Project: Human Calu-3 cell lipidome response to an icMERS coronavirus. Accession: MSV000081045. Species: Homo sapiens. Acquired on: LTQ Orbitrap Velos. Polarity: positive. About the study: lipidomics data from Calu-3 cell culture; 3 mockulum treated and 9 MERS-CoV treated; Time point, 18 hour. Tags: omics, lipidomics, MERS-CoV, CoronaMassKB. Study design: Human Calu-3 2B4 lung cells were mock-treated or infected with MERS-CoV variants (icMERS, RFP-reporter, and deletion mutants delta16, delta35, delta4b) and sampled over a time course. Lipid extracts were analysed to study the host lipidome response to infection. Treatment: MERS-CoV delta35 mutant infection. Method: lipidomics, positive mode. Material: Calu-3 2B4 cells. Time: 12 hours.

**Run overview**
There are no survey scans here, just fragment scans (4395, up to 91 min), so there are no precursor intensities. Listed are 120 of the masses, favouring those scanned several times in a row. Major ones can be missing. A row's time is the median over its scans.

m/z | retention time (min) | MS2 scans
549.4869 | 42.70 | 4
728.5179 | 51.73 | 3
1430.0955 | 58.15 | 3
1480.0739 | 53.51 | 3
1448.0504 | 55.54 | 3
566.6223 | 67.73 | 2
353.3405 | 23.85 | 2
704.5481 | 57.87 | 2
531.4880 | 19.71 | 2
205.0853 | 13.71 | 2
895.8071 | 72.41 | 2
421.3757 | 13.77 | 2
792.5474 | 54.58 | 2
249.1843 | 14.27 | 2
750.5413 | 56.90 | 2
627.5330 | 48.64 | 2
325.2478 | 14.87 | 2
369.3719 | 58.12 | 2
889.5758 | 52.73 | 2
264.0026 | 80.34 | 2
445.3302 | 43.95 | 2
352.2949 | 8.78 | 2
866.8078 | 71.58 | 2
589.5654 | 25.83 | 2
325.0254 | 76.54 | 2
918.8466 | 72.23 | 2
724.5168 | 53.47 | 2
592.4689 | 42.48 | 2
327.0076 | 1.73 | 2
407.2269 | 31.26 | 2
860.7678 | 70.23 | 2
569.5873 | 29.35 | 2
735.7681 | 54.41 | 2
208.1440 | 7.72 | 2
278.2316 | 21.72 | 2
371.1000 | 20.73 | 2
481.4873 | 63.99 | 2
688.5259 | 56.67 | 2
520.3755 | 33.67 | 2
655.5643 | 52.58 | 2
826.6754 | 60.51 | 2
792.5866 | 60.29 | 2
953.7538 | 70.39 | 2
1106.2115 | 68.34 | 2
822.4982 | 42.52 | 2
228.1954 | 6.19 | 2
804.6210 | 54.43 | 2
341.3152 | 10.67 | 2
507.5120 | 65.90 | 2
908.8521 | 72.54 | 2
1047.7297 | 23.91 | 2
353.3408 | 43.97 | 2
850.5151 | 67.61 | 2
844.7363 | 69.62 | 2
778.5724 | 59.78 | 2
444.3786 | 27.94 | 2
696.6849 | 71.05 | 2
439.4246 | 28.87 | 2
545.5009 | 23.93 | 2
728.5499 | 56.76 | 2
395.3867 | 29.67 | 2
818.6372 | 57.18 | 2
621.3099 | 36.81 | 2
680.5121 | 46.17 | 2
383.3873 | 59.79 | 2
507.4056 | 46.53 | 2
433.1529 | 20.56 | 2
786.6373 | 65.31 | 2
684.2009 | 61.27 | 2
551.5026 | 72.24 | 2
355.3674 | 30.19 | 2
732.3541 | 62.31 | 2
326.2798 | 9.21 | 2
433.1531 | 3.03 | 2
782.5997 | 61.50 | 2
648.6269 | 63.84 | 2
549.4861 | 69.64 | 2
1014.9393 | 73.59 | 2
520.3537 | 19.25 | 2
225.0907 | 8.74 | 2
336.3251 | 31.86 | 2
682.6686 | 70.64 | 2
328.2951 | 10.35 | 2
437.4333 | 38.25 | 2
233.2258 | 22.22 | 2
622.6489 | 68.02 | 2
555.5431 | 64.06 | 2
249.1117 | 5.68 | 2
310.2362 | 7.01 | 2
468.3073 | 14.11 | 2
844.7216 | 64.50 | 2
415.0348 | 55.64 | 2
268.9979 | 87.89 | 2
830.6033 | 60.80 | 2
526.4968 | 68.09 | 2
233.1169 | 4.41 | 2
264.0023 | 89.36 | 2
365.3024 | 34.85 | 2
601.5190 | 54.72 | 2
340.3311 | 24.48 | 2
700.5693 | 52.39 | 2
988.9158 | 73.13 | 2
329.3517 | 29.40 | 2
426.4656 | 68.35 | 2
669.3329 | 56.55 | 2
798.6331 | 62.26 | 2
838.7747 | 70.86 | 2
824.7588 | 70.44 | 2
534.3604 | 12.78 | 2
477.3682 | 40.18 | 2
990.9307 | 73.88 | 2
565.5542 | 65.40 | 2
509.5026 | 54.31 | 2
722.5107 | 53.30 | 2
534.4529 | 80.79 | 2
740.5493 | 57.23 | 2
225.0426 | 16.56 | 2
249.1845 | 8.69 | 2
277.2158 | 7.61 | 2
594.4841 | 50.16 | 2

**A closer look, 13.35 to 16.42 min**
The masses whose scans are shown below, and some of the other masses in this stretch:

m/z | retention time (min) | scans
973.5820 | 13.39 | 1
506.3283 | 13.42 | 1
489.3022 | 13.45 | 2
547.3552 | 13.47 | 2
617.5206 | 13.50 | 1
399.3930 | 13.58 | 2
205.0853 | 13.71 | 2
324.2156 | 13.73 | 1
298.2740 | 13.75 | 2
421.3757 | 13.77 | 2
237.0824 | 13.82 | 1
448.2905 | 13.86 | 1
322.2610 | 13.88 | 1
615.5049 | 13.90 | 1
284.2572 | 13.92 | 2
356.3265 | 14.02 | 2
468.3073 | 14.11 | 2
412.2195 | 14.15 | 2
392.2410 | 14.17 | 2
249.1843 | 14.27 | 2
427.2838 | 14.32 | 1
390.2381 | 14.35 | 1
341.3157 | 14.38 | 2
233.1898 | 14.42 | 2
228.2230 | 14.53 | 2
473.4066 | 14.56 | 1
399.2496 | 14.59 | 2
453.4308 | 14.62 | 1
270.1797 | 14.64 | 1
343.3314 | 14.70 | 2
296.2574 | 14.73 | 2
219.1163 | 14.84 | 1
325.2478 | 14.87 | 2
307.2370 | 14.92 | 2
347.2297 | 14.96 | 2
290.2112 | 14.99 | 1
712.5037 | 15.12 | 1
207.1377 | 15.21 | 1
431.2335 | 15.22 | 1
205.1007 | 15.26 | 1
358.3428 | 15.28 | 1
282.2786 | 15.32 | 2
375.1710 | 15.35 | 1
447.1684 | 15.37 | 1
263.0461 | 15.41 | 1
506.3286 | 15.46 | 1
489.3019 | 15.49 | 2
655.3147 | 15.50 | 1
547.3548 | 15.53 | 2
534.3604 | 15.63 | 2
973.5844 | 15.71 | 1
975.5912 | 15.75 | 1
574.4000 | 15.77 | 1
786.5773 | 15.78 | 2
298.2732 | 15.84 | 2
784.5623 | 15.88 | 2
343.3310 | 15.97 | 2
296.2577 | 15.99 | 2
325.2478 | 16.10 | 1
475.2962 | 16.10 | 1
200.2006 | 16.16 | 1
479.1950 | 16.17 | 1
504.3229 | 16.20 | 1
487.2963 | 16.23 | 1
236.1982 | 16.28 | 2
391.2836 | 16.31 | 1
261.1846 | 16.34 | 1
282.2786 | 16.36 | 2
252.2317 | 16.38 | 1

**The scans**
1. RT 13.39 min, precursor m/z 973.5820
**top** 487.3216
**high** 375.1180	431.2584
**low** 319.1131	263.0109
Ion C58H87O8P2+, likely [2M+H]+ of C29H43O4P; structure open. This ion alone may not settle the call.
Annotated peaks: 263.0109 C12H8O5P+; 431.2584 C29H35O3+; 487.3216 C33H43O3+

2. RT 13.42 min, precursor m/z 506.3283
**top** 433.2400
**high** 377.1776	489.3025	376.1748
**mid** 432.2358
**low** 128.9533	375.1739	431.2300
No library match. Formula candidates: C32H45ClN3+ 0.14. Precursor loses NH3 to 489.3025.

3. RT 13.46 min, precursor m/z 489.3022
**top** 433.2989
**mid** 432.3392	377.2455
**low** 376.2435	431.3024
Ion formula probably C29H44O4P+. What was isolated is the M+2 isotope of that ion.

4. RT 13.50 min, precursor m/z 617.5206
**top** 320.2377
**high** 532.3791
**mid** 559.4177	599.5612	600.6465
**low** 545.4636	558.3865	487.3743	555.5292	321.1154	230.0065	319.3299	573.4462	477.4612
Ion formula probably C36H70N2NaO4+. This ion alone may not settle the call.

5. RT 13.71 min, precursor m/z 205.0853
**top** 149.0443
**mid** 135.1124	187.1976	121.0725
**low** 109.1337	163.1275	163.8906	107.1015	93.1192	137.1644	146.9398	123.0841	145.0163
Ion formula C12H13O3+; adduct and structure open. A better scan would help confirm this. Much of the strong signal is not assigned to this ion.

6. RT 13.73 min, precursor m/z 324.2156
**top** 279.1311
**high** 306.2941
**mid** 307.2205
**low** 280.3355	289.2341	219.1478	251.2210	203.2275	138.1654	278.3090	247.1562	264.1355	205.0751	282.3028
Ion formula probably C18H30NO4+. A better scan would help confirm this. Much of the strong signal is not assigned to this ion.

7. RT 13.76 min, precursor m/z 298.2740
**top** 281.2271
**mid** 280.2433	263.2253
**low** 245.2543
Ion formula C18H36NO2+; adduct and structure open. A better scan would help confirm this. Much of the strong signal is not assigned to this ion.

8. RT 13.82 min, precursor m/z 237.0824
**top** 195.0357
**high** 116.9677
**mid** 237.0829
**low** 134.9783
Reads as inorganic or metal-containing ion.

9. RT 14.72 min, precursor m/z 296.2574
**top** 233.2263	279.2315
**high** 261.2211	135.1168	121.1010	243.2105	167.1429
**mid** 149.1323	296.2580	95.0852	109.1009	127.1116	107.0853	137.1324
Ion formula C18H34NO2+; adduct and structure open.
Annotated peaks: 95.0852 C7H11+; 107.0853 C8H11+; 109.1009 C8H13+; 121.1010 C9H13+; 127.1116 C8H15O+; 135.1168 C10H15+; 137.1324 C10H17+; 149.1323 C11H17+; 167.1429 C11H19O+; 233.2263 C17H29+ (CH5NO2 lost); 243.2105 C18H27+ (2 H2O + NH3 lost); 261.2211 C18H29O+ (H2O + NH3 lost); 279.2315 C18H31O2+ (NH3 lost); 296.2580 C18H34NO2+ (precursor)

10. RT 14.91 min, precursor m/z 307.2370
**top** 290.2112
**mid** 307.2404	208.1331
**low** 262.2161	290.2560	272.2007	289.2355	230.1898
Ion formula C18H31N2O2+; adduct and structure open.
Annotated peaks: 208.1331 C12H18NO2+ (C6H13N lost); 262.2161 C17H28NO+ (CH3NO lost); 290.2112 C18H28NO2+ (NH3 lost); 307.2404 C18H31N2O2+ (precursor)

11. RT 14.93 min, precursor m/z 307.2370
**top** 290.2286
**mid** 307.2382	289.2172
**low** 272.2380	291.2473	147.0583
Ion formula probably C18H31N2O2+. This ion alone may not settle the call. Much of the strong signal is not assigned to this ion.

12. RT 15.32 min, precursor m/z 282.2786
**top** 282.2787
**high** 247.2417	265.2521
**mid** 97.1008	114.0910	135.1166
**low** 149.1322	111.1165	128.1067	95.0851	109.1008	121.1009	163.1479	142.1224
C18H35NO, seen as [M+H]+: FA 18:1 amide.
Annotated peaks: 95.0851 C7H11+; 97.1008 C7H13+; 109.1008 C8H13+; 111.1165 C8H15+; 114.0910 C6H12NO+; 121.1009 C9H13+; 128.1067 C7H14NO+; 135.1166 C10H15+; 142.1224 C8H16NO+; 149.1322 C11H17+; 247.2417 C18H31+ (H2O + NH3 lost); 265.2521 C18H33O+ (NH3 lost); 282.2787 C18H36NO+ (precursor)

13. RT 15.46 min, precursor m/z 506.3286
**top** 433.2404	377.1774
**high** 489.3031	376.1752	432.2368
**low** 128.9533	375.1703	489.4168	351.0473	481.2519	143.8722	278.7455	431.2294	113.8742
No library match. Formula candidates: C29H48NO4S+ 0.52; C32H45ClN3+ 0.09. If C29H48NO4S+: fragment formulas: 489.3031 C29H45O4S+, 433.2404 C25H37O4S+, 377.1774 C21H29O4S+. Precursor loses NH3 to 489.3031.

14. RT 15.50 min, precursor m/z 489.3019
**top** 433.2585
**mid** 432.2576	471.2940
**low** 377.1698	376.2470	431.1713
Ion formula probably C29H44O4P+. What was isolated is the M+2 isotope of that ion.

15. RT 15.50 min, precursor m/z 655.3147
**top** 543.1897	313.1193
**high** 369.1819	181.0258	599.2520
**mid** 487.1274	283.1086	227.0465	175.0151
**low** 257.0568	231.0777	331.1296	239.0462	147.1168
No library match. Formula candidates: C40H44N2NaO5+ 0.19. Precursor loses C4H8 to 599.2520.

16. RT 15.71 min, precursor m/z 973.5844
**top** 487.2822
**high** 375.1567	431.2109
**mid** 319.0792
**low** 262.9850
Ion formula probably C58H87O8P2+. A better scan would help confirm this.

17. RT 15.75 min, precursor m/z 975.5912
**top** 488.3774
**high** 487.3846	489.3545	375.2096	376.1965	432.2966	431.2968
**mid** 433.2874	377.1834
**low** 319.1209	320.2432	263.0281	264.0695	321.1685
Ion formula probably C58H87O8P2+. What was isolated is the M+2 isotope of that ion.

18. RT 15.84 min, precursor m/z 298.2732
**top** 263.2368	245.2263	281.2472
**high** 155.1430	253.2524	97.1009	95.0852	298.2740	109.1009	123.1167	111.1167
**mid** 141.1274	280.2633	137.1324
Ion C18H36NO2+, likely [M+H]+ of C18H35NO2; structure open.
Possible structures for C18H35NO2 [M+H]+ (probability): CCCCCCCCCC(=O)CCCCCCCC(N)=O (in silico) (14%); 8-(3-octyloxiran-2-yl)octanamide, CCCCCCCCC1OC1CCCCCCCC(N)=O (10%); other (76%)
Annotated peaks: 95.0852 C7H11+; 97.1009 C7H13+; 109.1009 C8H13+; 111.1167 C8H15+; 123.1167 C9H15+; 137.1324 C10H17+; 141.1274 C9H17O+; 155.1430 C10H19O+; 245.2263 C18H29+ (2 H2O + NH3 lost); 253.2524 C17H33O+ (CH3NO lost); 263.2368 C18H31O+ (H2O + NH3 lost); 280.2633 C18H34NO+ (H2O lost); 281.2472 C18H33O2+ (NH3 lost); 298.2740 C18H36NO2+ (precursor)

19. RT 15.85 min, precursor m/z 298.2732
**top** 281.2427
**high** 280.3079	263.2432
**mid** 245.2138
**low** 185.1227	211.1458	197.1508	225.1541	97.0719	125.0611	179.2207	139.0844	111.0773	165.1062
Ion formula C18H36NO2+; adduct and structure open. A better scan would help confirm this.

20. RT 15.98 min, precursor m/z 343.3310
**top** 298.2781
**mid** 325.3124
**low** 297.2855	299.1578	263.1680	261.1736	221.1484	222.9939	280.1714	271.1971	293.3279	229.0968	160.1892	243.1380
Ion formula probably C20H43N2O2+. A better scan would help confirm this. Much of the strong signal is not assigned to this ion.

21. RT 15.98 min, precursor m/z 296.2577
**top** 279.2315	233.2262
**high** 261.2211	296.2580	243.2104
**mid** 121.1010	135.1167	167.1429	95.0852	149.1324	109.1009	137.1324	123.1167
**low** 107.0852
Ion formula C18H34NO2+; adduct and structure open.
Annotated peaks: 95.0852 C7H11+; 107.0852 C8H11+; 109.1009 C8H13+; 121.1010 C9H13+; 123.1167 C9H15+; 135.1167 C10H15+; 137.1324 C10H17+; 149.1324 C11H17+; 167.1429 C11H19O+; 233.2262 C17H29+ (CH5NO2 lost); 243.2104 C18H27+ (2 H2O + NH3 lost); 261.2211 C18H29O+ (H2O + NH3 lost); 279.2315 C18H31O2+ (NH3 lost); 296.2580 C18H34NO2+ (precursor)

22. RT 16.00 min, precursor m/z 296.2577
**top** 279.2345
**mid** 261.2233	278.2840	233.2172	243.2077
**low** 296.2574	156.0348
Ion formula probably C18H34NO2+.

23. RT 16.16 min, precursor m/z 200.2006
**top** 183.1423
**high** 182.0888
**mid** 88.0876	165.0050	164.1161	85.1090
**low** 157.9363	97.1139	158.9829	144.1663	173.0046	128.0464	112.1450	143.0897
Ion formula probably C12H26NO+.

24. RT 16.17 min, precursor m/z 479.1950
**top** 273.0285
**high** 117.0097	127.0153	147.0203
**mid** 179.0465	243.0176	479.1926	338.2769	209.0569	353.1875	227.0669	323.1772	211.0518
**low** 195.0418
Ion C21H37O8P2+, likely [M+H]+ of C21H36O8P2; structure open.
Possible structures for C21H36O8P2 [M+H]+ (probability): COP(=O)(OC)OCC1(CO)COP(Oc2ccc(C(C)(C)C)cc2C(C)(C)C)OC1 (in silico) (13%); other (87%)
Annotated peaks: 127.0153 C2H8O4P+; 147.0203 C5H8O3P+; 179.0465 C6H12O4P+; 195.0418 C6H12O5P+; 209.0569 C7H14O5P+; 211.0518 C10H12O3P+; 243.0176 C6H13O6P2+; 273.0285 C7H15O7P2+; 323.1772 C18H28O3P+; 353.1875 C19H30O4P+; 479.1926 C21H37O8P2+ (precursor)

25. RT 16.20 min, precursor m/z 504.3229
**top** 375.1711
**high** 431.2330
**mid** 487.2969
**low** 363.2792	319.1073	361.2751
Ion formula probably C29H47NO4P+.
Possible structures for C29H43O4P [M+NH4]+ (probability): CC(C)(C)c1cc2c(c(C(C)(C)C)c1)OP(=O)(O)Oc1c(cc(C(C)(C)C)cc1C(C)(C)C)C2 (47%); other (53%)
Annotated peaks: 375.1711 C21H28O4P+; 431.2330 C25H36O4P+ (C4H11N lost); 487.2969 C29H44O4P+ (NH3 lost)

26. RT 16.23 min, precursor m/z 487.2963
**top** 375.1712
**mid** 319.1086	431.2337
Tentatively CC(C)(C)c1cc2c(c(C(C)(C)C)c1)OP(=O)(O)Oc1c(cc(C(C)(C)C)cc1C(C)(C)C)C2 (C29H43O4P, [M+H]+). Likely class: Organic phosphoric acids and derivatives.
Possible structures for C29H43O4P [M+H]+ (probability): CC(C)(C)c1cc2c(c(C(C)(C)C)c1)OP(=O)(O)Oc1c(cc(C(C)(C)C)cc1C(C)(C)C)C2 (53%); CC(C)(C)c1ccc2c(C(C)(C)C)c1Cc1c(C(C)(C)C)ccc(c1C(C)(C)C)OP(=O)(O)O2 (4%); COP1(=O)Oc2c(cc(C(C)(C)C)cc2C(C)(C)C)-c2cc(C(C)(C)C)cc(C(C)(C)C)c2O1 (4%); CC(C)(C)c1cc2c(c(C(C)(C)C)c1)Cc1c(cc(C(C)(C)C)cc1C(C)(C)C)OP(=O)(O)O2 (4%); other (35%)
Annotated peaks: 319.1086 C17H20O4P+; 375.1712 C21H28O4P+; 431.2337 C25H36O4P+ (C4H8 lost)

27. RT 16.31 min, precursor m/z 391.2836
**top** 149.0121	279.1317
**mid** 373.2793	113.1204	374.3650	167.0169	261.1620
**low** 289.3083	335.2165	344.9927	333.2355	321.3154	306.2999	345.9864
Ion formula probably C24H39O4+. Much of the strong signal is not assigned to this ion.

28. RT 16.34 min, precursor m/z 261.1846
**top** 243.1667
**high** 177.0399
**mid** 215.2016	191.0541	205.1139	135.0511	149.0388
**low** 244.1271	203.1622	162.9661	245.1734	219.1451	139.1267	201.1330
Ion formula probably C17H25O2+. A better scan would help confirm this.

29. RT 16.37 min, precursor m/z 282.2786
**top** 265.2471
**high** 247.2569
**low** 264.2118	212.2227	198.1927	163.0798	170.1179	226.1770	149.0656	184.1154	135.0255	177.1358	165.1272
Ion formula C18H36NO+; adduct and structure open. A better scan would help confirm this. Much of the strong signal is not assigned to this ion.

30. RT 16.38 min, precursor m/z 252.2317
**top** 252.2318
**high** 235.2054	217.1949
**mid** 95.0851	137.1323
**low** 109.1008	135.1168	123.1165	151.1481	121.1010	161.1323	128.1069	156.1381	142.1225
Ion formula C16H30NO+; adduct and structure open. Likely class: Fatty Acyls.
Annotated peaks: 95.0851 C7H11+; 109.1008 C8H13+; 121.1010 C9H13+; 123.1165 C9H15+; 128.1069 C7H14NO+; 135.1168 C10H15+; 137.1323 C10H17+; 142.1225 C8H16NO+; 151.1481 C11H19+; 156.1381 C9H18NO+ (C7H12 lost); 217.1949 C16H25+ (H2O + NH3 lost); 235.2054 C16H27O+ (NH3 lost); 252.2318 C16H30NO+ (precursor)

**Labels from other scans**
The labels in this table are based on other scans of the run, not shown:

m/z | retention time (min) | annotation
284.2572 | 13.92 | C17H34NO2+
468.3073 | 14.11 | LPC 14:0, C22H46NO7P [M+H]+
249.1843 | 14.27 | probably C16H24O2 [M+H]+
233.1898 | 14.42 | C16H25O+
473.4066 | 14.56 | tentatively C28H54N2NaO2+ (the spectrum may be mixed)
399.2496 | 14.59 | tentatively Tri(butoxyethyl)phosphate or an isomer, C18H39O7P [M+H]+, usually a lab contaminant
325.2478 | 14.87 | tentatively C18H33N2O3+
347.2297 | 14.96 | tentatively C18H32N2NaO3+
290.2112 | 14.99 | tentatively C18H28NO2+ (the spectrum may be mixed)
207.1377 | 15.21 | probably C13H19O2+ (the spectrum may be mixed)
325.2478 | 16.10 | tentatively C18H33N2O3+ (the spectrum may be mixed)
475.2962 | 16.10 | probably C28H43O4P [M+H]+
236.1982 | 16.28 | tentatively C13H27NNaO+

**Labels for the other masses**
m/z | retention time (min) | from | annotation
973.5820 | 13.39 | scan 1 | probably C29H43O4P [2M+H]+
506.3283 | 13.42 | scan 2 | unlabelled
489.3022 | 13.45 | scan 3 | perhaps an isotope peak of C29H44O4P+
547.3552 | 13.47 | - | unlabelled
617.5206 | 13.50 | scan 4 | tentatively C36H70N2NaO4+
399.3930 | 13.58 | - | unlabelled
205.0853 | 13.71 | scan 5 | probably C12H13O3+ (the spectrum may be mixed)
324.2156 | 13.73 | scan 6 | tentatively C18H30NO4+ (the spectrum may be mixed)
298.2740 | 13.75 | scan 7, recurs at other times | probably C18H36NO2+ (the spectrum may be mixed) (perhaps background, or a peak's tail)
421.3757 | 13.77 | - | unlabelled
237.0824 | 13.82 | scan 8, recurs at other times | probably an inorganic or metal-containing ion (perhaps background, or a peak's tail)
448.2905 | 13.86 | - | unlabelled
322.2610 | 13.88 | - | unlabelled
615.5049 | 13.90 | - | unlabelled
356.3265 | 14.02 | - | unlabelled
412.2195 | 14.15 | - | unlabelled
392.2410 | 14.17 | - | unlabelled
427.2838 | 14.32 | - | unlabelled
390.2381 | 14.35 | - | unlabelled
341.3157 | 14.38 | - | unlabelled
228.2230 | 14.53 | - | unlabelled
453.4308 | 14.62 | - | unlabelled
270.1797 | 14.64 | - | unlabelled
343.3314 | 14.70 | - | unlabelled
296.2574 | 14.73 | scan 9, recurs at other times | C18H34NO2+ (perhaps background, or a peak's tail)
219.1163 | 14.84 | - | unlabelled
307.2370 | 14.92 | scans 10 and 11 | C18H31N2O2+
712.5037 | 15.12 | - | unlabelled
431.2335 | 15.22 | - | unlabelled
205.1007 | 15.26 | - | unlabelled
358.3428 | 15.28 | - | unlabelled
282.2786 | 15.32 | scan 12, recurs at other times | putatively FA 18:1 amide, C18H35NO [M+H]+, usually a lab contaminant (perhaps background, or a peak's tail)
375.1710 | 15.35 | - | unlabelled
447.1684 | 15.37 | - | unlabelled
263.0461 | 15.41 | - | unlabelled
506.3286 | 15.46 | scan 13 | unlabelled
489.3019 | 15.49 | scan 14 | perhaps an isotope peak of C29H44O4P+
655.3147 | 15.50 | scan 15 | unlabelled
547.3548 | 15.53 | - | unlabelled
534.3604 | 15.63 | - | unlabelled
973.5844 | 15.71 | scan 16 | tentatively C58H87O8P2+
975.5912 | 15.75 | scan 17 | perhaps an isotope peak of C58H87O8P2+
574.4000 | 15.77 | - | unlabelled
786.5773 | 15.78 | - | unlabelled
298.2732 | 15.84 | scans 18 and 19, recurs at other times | probably C18H35NO2 [M+H]+ (perhaps background, or a peak's tail)
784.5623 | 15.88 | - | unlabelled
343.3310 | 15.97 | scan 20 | tentatively C20H43N2O2+ (the spectrum may be mixed)
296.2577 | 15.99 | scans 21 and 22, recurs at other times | C18H34NO2+ (perhaps background, or a peak's tail)
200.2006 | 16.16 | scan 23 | tentatively C12H26NO+
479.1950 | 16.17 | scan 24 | probably C21H36O8P2 [M+H]+
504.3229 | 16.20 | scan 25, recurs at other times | tentatively C29H47NO4P+ (perhaps background, or a peak's tail)
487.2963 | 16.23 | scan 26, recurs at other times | tentatively CC(C)(C)c1cc2c(c(C(C)(C)C)c1)OP(=O)(O)Oc1c(cc(C(C)(C)C)cc1C(C)(C)C)C2, C29H43O4P [M+H]+, usually a lab contaminant (perhaps background, or a peak's tail)
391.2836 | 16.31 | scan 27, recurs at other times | tentatively C24H39O4+ (the spectrum may be mixed) (perhaps background, or a peak's tail)
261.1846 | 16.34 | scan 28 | tentatively C17H25O2+
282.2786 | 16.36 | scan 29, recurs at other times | probably C18H36NO+ (the spectrum may be mixed) (perhaps background, or a peak's tail)
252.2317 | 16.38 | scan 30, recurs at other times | C16H30NO+ (perhaps background, or a peak's tail)